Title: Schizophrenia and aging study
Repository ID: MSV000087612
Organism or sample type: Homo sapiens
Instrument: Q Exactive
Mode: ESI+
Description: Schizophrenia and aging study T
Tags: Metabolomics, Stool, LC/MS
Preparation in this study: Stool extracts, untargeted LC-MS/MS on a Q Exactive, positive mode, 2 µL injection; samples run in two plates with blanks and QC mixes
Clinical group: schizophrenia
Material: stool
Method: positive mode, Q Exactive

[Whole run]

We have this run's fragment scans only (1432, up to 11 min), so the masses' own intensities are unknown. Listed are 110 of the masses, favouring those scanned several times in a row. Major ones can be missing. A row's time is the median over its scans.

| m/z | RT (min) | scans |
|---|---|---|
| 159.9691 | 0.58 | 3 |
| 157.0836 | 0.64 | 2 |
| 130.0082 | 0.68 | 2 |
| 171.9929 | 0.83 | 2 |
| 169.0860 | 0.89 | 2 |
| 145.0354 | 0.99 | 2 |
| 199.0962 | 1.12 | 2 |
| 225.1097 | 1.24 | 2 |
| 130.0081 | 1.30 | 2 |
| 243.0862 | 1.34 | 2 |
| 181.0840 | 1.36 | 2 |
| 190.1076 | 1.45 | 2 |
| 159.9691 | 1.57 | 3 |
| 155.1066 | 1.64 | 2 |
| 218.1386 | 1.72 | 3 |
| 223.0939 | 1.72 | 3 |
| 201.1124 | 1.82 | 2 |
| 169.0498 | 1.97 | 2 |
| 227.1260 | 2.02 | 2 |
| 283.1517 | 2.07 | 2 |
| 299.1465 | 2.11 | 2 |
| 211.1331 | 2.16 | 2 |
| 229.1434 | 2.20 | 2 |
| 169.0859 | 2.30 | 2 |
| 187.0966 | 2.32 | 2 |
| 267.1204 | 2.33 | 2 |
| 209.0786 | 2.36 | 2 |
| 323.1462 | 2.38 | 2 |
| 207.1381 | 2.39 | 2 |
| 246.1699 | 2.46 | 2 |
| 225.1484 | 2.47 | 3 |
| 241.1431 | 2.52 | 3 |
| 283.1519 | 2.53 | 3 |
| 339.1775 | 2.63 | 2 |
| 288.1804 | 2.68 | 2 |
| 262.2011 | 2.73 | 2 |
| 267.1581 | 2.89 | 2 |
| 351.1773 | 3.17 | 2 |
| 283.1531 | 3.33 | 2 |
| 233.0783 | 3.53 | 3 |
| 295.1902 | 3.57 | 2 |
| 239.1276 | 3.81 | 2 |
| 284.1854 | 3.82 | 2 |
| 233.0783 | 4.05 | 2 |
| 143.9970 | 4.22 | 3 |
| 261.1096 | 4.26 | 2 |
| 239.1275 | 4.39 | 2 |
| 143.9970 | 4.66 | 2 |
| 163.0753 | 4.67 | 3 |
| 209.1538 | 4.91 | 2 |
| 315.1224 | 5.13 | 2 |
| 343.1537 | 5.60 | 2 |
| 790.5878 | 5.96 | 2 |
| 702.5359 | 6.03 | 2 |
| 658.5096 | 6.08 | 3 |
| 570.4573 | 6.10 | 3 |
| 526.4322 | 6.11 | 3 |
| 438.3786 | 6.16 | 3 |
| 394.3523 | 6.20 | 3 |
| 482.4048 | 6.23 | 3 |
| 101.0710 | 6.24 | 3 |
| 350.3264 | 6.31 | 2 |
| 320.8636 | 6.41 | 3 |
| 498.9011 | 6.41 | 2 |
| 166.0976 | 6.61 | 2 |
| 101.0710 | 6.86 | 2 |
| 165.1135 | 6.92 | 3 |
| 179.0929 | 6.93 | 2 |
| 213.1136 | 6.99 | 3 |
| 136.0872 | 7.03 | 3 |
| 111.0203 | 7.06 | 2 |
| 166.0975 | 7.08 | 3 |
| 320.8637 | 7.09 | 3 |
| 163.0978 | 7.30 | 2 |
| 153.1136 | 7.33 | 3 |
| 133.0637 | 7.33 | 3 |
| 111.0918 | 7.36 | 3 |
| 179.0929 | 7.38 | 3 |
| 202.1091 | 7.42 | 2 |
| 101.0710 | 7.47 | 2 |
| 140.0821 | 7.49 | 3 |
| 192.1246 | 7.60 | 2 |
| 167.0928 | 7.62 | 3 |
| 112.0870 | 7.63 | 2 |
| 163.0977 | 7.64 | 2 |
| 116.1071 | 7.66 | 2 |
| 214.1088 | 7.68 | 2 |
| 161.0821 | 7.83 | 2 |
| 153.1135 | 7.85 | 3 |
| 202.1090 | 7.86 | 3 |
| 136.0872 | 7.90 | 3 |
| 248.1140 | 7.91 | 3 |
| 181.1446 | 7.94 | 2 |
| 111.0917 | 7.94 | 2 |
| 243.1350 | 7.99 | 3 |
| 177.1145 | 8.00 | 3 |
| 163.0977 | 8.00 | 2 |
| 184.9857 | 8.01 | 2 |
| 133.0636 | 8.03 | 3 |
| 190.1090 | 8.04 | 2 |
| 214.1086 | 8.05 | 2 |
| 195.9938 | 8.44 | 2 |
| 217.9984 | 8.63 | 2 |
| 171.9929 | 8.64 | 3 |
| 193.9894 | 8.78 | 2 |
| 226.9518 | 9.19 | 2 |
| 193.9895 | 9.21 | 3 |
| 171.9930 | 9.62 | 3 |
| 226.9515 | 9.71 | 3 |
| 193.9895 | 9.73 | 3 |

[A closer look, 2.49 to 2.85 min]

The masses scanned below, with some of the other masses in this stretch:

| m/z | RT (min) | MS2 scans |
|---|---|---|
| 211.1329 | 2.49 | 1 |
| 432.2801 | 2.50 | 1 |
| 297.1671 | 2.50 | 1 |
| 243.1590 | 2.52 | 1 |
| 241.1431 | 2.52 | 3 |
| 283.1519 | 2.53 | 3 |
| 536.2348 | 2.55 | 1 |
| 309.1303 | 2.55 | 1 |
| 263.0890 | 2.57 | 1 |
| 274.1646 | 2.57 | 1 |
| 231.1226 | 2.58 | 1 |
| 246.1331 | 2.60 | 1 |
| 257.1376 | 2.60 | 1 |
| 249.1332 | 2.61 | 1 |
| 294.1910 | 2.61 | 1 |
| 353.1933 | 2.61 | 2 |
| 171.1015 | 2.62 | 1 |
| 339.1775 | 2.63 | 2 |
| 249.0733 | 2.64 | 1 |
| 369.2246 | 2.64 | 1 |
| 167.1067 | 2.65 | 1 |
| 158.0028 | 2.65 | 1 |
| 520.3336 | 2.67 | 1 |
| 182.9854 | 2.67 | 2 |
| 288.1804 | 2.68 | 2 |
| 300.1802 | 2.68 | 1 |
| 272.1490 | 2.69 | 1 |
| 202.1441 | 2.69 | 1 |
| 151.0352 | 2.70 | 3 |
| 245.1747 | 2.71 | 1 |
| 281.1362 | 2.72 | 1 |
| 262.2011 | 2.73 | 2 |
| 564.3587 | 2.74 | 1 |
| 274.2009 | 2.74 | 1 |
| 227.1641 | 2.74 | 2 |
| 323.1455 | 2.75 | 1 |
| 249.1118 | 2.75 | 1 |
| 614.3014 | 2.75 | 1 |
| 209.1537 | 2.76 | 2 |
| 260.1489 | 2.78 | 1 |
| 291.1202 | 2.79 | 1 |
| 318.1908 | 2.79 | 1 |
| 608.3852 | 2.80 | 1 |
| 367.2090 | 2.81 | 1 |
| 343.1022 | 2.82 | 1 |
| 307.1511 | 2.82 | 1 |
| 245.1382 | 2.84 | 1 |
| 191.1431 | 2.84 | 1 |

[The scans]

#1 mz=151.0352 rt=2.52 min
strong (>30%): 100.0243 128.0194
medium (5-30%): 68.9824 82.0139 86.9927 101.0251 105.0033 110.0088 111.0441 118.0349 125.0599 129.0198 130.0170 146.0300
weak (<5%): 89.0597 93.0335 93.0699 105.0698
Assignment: Probably not a sample metabolite as such: magnesium adduct ion, MgC5H7N2O2+.

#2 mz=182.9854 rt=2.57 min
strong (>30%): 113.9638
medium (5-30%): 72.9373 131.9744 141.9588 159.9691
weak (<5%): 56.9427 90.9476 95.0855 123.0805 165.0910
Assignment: Reads as inorganic or metal-containing ion.

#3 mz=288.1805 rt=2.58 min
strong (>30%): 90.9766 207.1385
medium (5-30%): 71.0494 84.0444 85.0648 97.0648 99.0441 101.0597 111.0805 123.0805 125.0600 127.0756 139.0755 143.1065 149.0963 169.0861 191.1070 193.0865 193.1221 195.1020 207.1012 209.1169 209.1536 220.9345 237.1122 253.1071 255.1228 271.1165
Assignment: Ion formula probably C14H26NO5+.
Fragment ions:
  209.1536 C13H21O2+ (loss of CH5NO3)
  209.1169 C12H17O3+
  207.1385 C13H19O2+
  207.1012 C12H15O3+
  195.1020 C11H15O3+
  193.1221 C12H17O2+
  193.0865 C11H13O3+
  191.1070 C12H15O2+
  169.0861 C9H13O3+ (loss of C5H13NO2)
  149.0963 C10H13O+
  143.1065 C8H15O2+ (loss of C6H11NO3)
  139.0755 C8H11O2+ (loss of C6H15NO3)
  127.0756 C7H11O2+ (loss of C7H15NO3)
  125.0600 C7H9O2+ (loss of C7H17NO3)
  123.0805 C8H11O+ (loss of C6H15NO4)
  111.0805 C7H11O+ (loss of C7H15NO4)
  101.0597 C5H9O2+ (loss of C9H17NO3)
  99.0441 C5H7O2+ (loss of C9H19NO3)
  97.0648 C6H9O+ (loss of C8H17NO4)
  85.0648 C5H9O+
  84.0444 C4H6NO+
  71.0494 C4H7O+

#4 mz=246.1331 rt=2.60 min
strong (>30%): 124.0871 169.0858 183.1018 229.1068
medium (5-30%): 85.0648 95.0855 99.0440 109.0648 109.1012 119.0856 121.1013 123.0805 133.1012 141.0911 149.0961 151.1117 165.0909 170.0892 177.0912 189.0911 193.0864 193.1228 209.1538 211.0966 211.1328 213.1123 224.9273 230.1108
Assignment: Likely formula C11H16O5 ([M+NH4]+, ion C11H20NO5+).
Fragment ions:
  229.1068 C11H17O5+ (loss of NH3)
  211.0966 C11H15O4+ (loss of H2O + NH3)
  193.0864 C11H13O3+ (loss of 2 H2O + NH3)
  183.1018 C10H15O3+ (loss of CH5NO2)
  169.0858 C9H13O3+ (loss of C2H7NO2)
  165.0909 C10H13O2+
  151.1117 C10H15O+ (loss of CH5NO4)
  149.0961 C10H13O+
  141.0911 C8H13O2+ (loss of C3H7NO3)
  133.1012 C10H13+
  123.0805 C8H11O+ (loss of C3H9NO4)
  121.1013 C9H13+ (loss of C2H7NO5)
  119.0856 C9H11+
  109.1012 C8H13+ (loss of C3H7NO5)
  109.0648 C7H9O+ (loss of C4H11NO4)
  99.0440 C5H7O2+ (loss of C6H13NO3)
  95.0855 C7H11+ (loss of C4H9NO5)
  85.0648 C5H9O+ (loss of C6H11NO4)

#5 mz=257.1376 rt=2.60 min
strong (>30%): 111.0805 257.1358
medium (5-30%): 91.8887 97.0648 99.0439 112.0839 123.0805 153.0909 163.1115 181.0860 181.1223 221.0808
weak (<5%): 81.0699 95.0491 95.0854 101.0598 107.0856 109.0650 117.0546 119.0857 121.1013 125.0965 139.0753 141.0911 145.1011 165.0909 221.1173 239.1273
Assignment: Losses from the precursor: H2O to 239.1273, 2 H2O to 221.1173, C6H10O4 to 111.0805. Tentative formulas, best first: C13H21O5+ 0.81. The first would be C13H20O5 as [M+H]+. Assuming C13H21O5+: assigned ions: 239.1273 C13H19O4+, 221.1173 C13H17O3+, 181.1223 C11H17O2+, 181.0860 C10H13O3+, 165.0909 C10H13O2+, 163.1115 C11H15O+, 153.0909 C9H13O2+, 145.1011 C11H13+, 141.0911 C8H13O2+, 139.0753 C8H11O2+, 125.0965 C8H13O+, 123.0805 C8H11O+, 121.1013 C9H13+, 119.0857 C9H11+, 117.0546 C5H9O3+, 111.0805 C7H11O+, 109.0650 C7H9O+, 107.0856 C8H11+, 101.0598 C5H9O2+, 99.0439 C5H7O2+, 97.0648 C6H9O+, 95.0854 C7H11+, 95.0491 C6H7O+, 81.0699 C6H9+.

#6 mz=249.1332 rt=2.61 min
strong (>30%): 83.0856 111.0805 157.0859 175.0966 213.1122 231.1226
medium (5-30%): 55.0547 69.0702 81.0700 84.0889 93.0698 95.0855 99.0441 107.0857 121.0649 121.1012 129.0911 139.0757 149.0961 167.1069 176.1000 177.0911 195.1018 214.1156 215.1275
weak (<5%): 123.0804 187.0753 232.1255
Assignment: Tentatively the lipid MG 8:1;O2 (C11H20O6, [M+H]+).
Fragment ions:
  231.1226 C11H19O5+ (loss of H2O)
  213.1122 C11H17O4+ (loss of 2 H2O)
  195.1018 C11H15O3+ (loss of 3 H2O)
  177.0911 C11H13O2+
  175.0966 C8H15O4+ (loss of C3H6O2)
  167.1069 C10H15O2+
  157.0859 C8H13O3+ (loss of C3H8O3)
  149.0961 C10H13O+
  139.0757 C8H11O2+
  129.0911 C7H13O2+ (loss of C4H8O4)
  123.0804 C8H11O+
  121.1012 C9H13+
  121.0649 C8H9O+
  111.0805 C7H11O+ (loss of C4H10O5)
  107.0857 C8H11+
  99.0441 C5H7O2+ (loss of C6H14O4)
  95.0855 C7H11+ (loss of C4H10O6)
  93.0698 C7H9+
  83.0856 C6H11+ (loss of C5H10O6)
  81.0700 C6H9+ (loss of C5H12O6)
  69.0702 C5H9+ (loss of C6H12O6)
  55.0547 C4H7+ (loss of C7H14O6)

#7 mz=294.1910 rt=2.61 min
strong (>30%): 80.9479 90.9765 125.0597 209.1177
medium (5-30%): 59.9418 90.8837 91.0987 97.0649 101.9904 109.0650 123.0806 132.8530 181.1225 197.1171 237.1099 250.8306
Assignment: Ion formula C13H28NO6+; adduct and structure open. This ion alone may not settle the call.

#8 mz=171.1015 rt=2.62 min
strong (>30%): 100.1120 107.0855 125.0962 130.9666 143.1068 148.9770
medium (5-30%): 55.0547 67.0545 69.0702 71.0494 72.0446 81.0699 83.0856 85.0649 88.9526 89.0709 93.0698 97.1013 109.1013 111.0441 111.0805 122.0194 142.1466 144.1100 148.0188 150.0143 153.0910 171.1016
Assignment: Likely formula C9H14O3 ([M+H]+, ion C9H15O3+).
Fragment ions:
  171.1016 C9H15O3+ precursor
  153.0910 C9H13O2+ (loss of H2O)
  143.1068 C8H15O2+ (loss of CO)
  125.0962 C8H13O+ (loss of CH2O2)
  111.0805 C7H11O+ (loss of C2H4O2)
  111.0441 C6H7O2+ (loss of C3H8O)
  109.1013 C8H13+ (loss of CH2O3)
  107.0855 C8H11+ (loss of CH2O2 + H2O)
  97.1013 C7H13+ (loss of C2H2O3)
  93.0698 C7H9+ (loss of C2H6O3)
  85.0649 C5H9O+ (loss of C4H6O2)
  83.0856 C6H11+ (loss of C3H4O3)
  81.0699 C6H9+ (loss of C3H6O3)
  71.0494 C4H7O+ (loss of C5H8O2)
  69.0702 C5H9+ (loss of C4H6O3)
  67.0545 C5H7+ (loss of C4H8O3)
  55.0547 C4H7+ (loss of C5H8O3)

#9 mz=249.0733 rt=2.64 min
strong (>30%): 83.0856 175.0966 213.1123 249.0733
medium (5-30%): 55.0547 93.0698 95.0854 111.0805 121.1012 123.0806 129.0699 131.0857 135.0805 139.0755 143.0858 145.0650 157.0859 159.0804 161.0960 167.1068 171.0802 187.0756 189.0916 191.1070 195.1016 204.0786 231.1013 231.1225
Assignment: Likely formula C11H14O5 ([M+Na]+, ion C11H14NaO5+). This ion alone may not settle the call.
Fragment ions:
  249.0733 C11H14NaO5+ precursor
  157.0859 C8H13O3+ (loss of C3HNaO2)
  145.0650 C10H9O+
  139.0755 C8H11O2+ (loss of C3H3NaO3)
  135.0805 C9H11O+ (loss of C2H3NaO4)
  131.0857 C10H11+ (loss of CH3NaO5)
  129.0699 C10H9+
  123.0806 C8H11O+ (loss of C3H3NaO4)
  121.1012 C9H13+ (loss of C2HNaO5)
  111.0805 C7H11O+ (loss of C4H3NaO4)
  95.0854 C7H11+ (loss of C4H3NaO5)
  93.0698 C7H9+ (loss of C4H5NaO5)
  83.0856 C6H11+ (loss of C5H3NaO5)
  55.0547 C4H7+ (loss of C7H7NaO5)

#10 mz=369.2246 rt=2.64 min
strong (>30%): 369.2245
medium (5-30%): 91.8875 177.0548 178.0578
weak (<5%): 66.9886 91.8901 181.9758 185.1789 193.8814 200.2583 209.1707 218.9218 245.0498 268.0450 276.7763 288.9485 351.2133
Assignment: Ion formula probably C18H34NaO6+. A better scan would help confirm this.

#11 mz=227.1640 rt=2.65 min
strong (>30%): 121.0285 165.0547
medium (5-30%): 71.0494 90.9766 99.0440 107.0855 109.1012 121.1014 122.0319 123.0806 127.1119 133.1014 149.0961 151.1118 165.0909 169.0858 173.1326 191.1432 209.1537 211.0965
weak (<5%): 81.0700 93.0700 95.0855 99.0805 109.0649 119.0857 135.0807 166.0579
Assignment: Likely formula C13H22O3 ([M+H]+, ion C13H23O3+).

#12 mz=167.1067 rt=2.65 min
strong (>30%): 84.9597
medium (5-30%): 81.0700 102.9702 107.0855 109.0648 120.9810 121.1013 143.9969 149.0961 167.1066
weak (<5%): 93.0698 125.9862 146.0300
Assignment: Likely formula C10H14O2 ([M+H]+, ion C10H15O2+). Some main peaks are unassigned, so the spectrum may be mixed.

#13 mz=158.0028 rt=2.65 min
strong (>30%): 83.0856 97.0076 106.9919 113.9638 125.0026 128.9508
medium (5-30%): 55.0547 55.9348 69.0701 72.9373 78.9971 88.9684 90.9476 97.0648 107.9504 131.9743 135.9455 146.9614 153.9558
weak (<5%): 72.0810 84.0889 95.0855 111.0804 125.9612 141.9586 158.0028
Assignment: Not annotated.

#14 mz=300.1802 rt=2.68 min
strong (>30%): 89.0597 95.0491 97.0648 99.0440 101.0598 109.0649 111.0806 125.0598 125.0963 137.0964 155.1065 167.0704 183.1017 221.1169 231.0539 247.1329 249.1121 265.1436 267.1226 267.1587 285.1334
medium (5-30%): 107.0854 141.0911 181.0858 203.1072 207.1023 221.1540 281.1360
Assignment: Ion formula probably C15H26NO5+. A better scan would help confirm this.
Fragment ions:
  265.1436 C15H21O4+ (loss of H2O + NH3)
  247.1329 C15H19O3+ (loss of 2 H2O + NH3)
  221.1540 C14H21O2+ (loss of CH5NO3)
  221.1169 C13H17O3+
  207.1023 C12H15O3+
  203.1072 C13H15O2+
  183.1017 C10H15O3+ (loss of C5H11NO2)
  181.0858 C10H13O3+ (loss of C5H13NO2)
  167.0704 C9H11O3+ (loss of C6H15NO2)
  155.1065 C9H15O2+ (loss of C6H11NO3)
  141.0911 C8H13O2+ (loss of C7H13NO3)
  137.0964 C9H13O+ (loss of C6H13NO4)
  125.0963 C8H13O+ (loss of C7H13NO4)
  125.0598 C7H9O2+ (loss of C8H17NO3)
  111.0806 C7H11O+ (loss of C8H15NO4)
  109.0649 C7H9O+ (loss of C8H17NO4)
  107.0854 C8H11+ (loss of C7H15NO5)
  101.0598 C5H9O2+ (loss of C10H17NO3)
  99.0440 C5H7O2+
  97.0648 C6H9O+
  95.0491 C6H7O+
  89.0597 C4H9O2+

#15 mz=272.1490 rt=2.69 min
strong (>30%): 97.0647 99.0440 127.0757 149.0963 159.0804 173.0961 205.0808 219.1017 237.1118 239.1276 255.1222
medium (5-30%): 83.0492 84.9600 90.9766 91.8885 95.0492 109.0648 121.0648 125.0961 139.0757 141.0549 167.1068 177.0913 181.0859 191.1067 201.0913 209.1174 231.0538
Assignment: Likely formula C13H18O5 ([M+NH4]+, ion C13H22NO5+).
Fragment ions:
  255.1222 C13H19O5+ (loss of NH3)
  237.1118 C13H17O4+ (loss of H2O + NH3)
  219.1017 C13H15O3+ (loss of 2 H2O + NH3)
  209.1174 C12H17O3+ (loss of CH5NO2)
  201.0913 C13H13O2+
  191.1067 C12H15O2+
  181.0859 C10H13O3+ (loss of C3H9NO2)
  177.0913 C11H13O2+
  173.0961 C12H13O+
  167.1068 C10H15O2+ (loss of C3H7NO3)
  159.0804 C11H11O+
  149.0963 C10H13O+ (loss of C3H9NO4)
  141.0549 C7H9O3+ (loss of C6H13NO2)
  139.0757 C8H11O2+ (loss of C5H11NO3)
  127.0757 C7H11O2+ (loss of C6H11NO3)
  125.0961 C8H13O+ (loss of C5H9NO4)
  121.0648 C8H9O+ (loss of C5H13NO4)
  109.0648 C7H9O+ (loss of C6H13NO4)
  99.0440 C5H7O2+ (loss of C8H15NO3)
  97.0647 C6H9O+ (loss of C7H13NO4)
  95.0492 C6H7O+ (loss of C7H15NO4)
  83.0492 C5H7O+ (loss of C8H15NO4)

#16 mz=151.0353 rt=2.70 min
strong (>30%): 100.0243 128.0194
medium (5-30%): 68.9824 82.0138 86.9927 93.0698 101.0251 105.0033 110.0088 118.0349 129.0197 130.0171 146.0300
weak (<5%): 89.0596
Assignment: Probably not a sample metabolite as such: magnesium adduct ion, MgC5H7N2O2+.

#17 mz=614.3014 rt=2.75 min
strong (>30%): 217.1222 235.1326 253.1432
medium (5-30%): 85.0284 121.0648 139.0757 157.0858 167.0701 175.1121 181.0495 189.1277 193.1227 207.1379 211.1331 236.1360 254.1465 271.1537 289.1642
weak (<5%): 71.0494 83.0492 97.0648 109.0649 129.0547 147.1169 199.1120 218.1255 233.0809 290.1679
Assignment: Likely formula C26H44O15 ([M+NH4]+, ion C26H48NO15+). Class: Fatty Acyls.
Fragment ions:
  289.1642 C14H25O6+
  271.1537 C14H23O5+
  253.1432 C14H21O4+
  235.1326 C14H19O3+
  217.1222 C14H17O2+
  211.1331 C12H19O3+
  207.1379 C13H19O2+
  199.1120 C14H15O+
  193.1227 C12H17O2+
  189.1277 C13H17O+
  181.0495 C9H9O4+
  175.1121 C12H15O+
  167.0701 C9H11O3+
  157.0858 C8H13O3+
  147.1169 C11H15+
  139.0757 C8H11O2+
  129.0547 C6H9O3+
  121.0648 C8H9O+
  109.0649 C7H9O+
  85.0284 C4H5O2+
  71.0494 C4H7O+

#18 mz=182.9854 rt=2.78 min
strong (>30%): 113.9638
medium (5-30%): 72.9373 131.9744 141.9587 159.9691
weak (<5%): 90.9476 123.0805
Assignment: Reads as inorganic or metal-containing ion.

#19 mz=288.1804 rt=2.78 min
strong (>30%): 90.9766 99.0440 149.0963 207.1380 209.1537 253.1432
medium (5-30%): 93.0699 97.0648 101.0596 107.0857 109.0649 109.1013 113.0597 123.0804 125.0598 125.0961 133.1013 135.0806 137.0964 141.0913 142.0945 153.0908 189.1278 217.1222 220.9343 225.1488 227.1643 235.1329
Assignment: Likely formula C14H22O5 ([M+NH4]+, ion C14H26NO5+).
Fragment ions:
  253.1432 C14H21O4+ (loss of H2O + NH3)
  235.1329 C14H19O3+ (loss of 2 H2O + NH3)
  227.1643 C13H23O3+ (loss of CH3NO2)
  225.1488 C13H21O3+ (loss of CH5NO2)
  217.1222 C14H17O2+
  209.1537 C13H21O2+ (loss of CH5NO3)
  207.1380 C13H19O2+
  189.1278 C13H17O+
  153.0908 C9H13O2+ (loss of C5H13NO3)
  149.0963 C10H13O+
  141.0913 C8H13O2+ (loss of C6H13NO3)
  137.0964 C9H13O+ (loss of C5H13NO4)
  135.0806 C9H11O+
  133.1013 C10H13+
  125.0961 C8H13O+ (loss of C6H13NO4)
  125.0598 C7H9O2+ (loss of C7H17NO3)
  123.0804 C8H11O+ (loss of C6H15NO4)
  113.0597 C6H9O2+ (loss of C8H17NO3)
  109.1013 C8H13+ (loss of C6H13NO5)
  109.0649 C7H9O+ (loss of C7H17NO4)
  107.0857 C8H11+ (loss of C6H15NO5)
  101.0596 C5H9O2+ (loss of C9H17NO3)
  99.0440 C5H7O2+ (loss of C9H19NO3)
  97.0648 C6H9O+ (loss of C8H17NO4)
  93.0699 C7H9+ (loss of C7H17NO5)

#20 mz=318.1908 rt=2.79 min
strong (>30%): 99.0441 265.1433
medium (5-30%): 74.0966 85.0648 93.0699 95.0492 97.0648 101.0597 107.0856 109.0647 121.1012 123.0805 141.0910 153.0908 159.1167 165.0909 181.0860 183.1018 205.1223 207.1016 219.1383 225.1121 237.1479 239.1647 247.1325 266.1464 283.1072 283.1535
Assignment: Likely formula C15H24O6 ([M+NH4]+, ion C15H28NO6+).
Fragment ions:
  283.1535 C15H23O5+ (loss of H2O + NH3)
  265.1433 C15H21O4+ (loss of 2 H2O + NH3)
  247.1325 C15H19O3+
  239.1647 C14H23O3+ (loss of CH5NO3)
  237.1479 C14H21O3+
  225.1121 C12H17O4+
  219.1383 C14H19O2+
  207.1016 C12H15O3+
  205.1223 C13H17O2+
  183.1018 C10H15O3+ (loss of C5H13NO3)
  165.0909 C10H13O2+
  159.1167 C12H15+
  153.0908 C9H13O2+ (loss of C6H15NO4)
  141.0910 C8H13O2+ (loss of C7H15NO4)
  123.0805 C8H11O+ (loss of C7H17NO5)
  121.1012 C9H13+ (loss of C6H15NO6)
  109.0647 C7H9O+
  107.0856 C8H11+
  101.0597 C5H9O2+
  99.0441 C5H7O2+
  97.0648 C6H9O+
  95.0492 C6H7O+
  93.0699 C7H9+
  85.0648 C5H9O+

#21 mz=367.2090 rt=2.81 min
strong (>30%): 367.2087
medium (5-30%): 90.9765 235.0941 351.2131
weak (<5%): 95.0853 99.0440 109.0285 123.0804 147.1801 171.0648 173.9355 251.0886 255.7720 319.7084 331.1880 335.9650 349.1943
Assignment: Ion formula probably C18H32NaO6+.
Fragment ions:
  367.2087 C18H32NaO6+ precursor
  251.0886 C11H16NaO5+ (loss of C7H16O)
  235.0941 C11H16NaO4+ (loss of C7H16O2)
  171.0648 C8H11O4+ (loss of C10H21NaO2)
  123.0804 C8H11O+
  109.0285 C6H5O2+
  99.0440 C5H7O2+
  95.0853 C7H11+

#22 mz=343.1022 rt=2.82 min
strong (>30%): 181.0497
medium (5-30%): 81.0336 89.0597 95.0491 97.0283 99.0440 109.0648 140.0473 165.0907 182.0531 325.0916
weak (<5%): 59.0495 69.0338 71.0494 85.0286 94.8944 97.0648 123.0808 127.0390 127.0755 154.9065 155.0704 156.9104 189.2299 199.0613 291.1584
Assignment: Tentatively COc1cc(C(=O)OCC2OC(O)C(O)C(O)C2O)cc(OC)c1O or a related isomer (C15H20O10, [M+H-H2O]+). Class: Tannins.
Fragment ions:
  325.0916 C15H17O8+ (loss of H2O)
  181.0497 C9H9O4+ (loss of C6H10O5)
  165.0907 C10H13O2+ (loss of C5H6O7)
  155.0704 C8H11O3+ (loss of C7H8O6)
  127.0390 C6H7O3+
  123.0808 C8H11O+
  109.0648 C7H9O+
  99.0440 C5H7O2+
  97.0648 C6H9O+
  97.0283 C5H5O2+
  95.0491 C6H7O+
  89.0597 C4H9O2+
  81.0336 C5H5O+

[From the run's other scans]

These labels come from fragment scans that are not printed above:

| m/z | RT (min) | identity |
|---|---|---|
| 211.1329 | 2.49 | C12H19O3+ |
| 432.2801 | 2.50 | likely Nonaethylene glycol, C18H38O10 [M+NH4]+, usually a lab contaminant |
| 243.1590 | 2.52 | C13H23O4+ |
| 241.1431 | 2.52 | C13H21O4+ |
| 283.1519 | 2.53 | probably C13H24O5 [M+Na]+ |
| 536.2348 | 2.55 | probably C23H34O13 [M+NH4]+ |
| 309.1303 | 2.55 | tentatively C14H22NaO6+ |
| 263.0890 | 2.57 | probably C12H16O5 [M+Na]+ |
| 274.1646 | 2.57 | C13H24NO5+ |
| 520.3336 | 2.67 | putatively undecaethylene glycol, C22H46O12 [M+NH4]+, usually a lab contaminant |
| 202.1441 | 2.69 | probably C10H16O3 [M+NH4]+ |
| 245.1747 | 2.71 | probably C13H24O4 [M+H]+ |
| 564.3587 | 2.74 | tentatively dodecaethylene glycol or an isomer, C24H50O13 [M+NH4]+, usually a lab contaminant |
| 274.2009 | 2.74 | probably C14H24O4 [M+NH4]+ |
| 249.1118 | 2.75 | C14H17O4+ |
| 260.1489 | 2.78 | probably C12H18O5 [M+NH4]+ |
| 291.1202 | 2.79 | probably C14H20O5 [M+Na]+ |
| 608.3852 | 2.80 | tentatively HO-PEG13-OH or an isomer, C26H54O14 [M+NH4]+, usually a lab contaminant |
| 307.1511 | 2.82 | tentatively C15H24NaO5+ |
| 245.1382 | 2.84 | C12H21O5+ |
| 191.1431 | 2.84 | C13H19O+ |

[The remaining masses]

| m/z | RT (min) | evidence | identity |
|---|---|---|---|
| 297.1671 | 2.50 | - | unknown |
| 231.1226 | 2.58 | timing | probably [M+H-H2O]+ of the molecule that gives 249.1332 (tentatively MG 8:1;O2) |
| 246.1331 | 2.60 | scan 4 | probably C11H16O5 [M+NH4]+ |
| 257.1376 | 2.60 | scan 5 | unknown |
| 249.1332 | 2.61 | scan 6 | tentatively MG 8:1;O2, C11H20O6 [M+H]+ |
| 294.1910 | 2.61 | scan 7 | probably C13H28NO6+ |
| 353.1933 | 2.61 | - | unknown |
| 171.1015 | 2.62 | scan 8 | probably C9H14O3 [M+H]+ |
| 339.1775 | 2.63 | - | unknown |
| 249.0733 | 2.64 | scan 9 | probably C11H14O5 [M+Na]+ |
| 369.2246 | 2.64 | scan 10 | tentatively C18H34NaO6+ |
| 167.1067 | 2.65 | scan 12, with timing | probably [M+H-H2O]+ of the molecule that gives 202.1441 (C10H16O3) |
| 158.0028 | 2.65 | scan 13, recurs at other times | unknown (perhaps background, or a peak's tail) |
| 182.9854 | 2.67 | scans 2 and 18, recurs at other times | probably an inorganic or metal-containing ion (perhaps background, or a peak's tail) |
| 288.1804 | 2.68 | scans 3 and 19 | probably C14H22O5 [M+NH4]+ |
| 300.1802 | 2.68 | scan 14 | tentatively C15H26NO5+ |
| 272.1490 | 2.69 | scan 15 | probably C13H18O5 [M+NH4]+ |
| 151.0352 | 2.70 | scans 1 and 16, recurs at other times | probably a magnesium adduct ion (perhaps background, or a peak's tail) |
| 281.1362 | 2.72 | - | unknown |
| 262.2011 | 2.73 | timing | probably [M+NH4]+ of the molecule that gives 245.1747 (C13H24O4) |
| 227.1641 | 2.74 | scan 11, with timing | probably [M+H-H2O]+ of the molecule that gives 245.1747 (C13H24O4) |
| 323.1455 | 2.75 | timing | probably [M+Na]+ of the molecule that gives 318.1908 (C15H24O6) |
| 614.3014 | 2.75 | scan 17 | probably C26H44O15 [M+NH4]+ |
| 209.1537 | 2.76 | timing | probably [M+H-2H2O]+ of the molecule that gives 245.1747 (C13H24O4) |
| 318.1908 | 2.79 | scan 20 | probably C15H24O6 [M+NH4]+ |
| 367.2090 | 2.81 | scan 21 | tentatively C18H32NaO6+ |
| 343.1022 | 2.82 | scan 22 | tentatively COc1cc(C(=O)OCC2OC(O)C(O)C(O)C2O)cc(OC)c1O or an isomer, C15H20O10 [M+H-H2O]+ |

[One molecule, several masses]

- At 2.61 min, 2 masses probably come from one molecule, tentatively MG 8:1;O2 (C11H20O6): 249.1332 [M+H]+ and 231.1226 [M+H-H2O]+.
- At 2.69 min, 2 masses probably come from one molecule, C10H16O3: 202.1441 [M+NH4]+ and 167.1067 [M+H-H2O]+.
- At 2.71 min, 4 masses probably come from one molecule, C13H24O4: 245.1747 [M+H]+, 262.2011 [M+NH4]+, 227.1641 [M+H-H2O]+ and 209.1537 [M+H-2H2O]+.
- At 2.79 min, 2 masses probably come from one molecule, C15H24O6: 318.1908 [M+NH4]+ and 323.1455 [M+Na]+.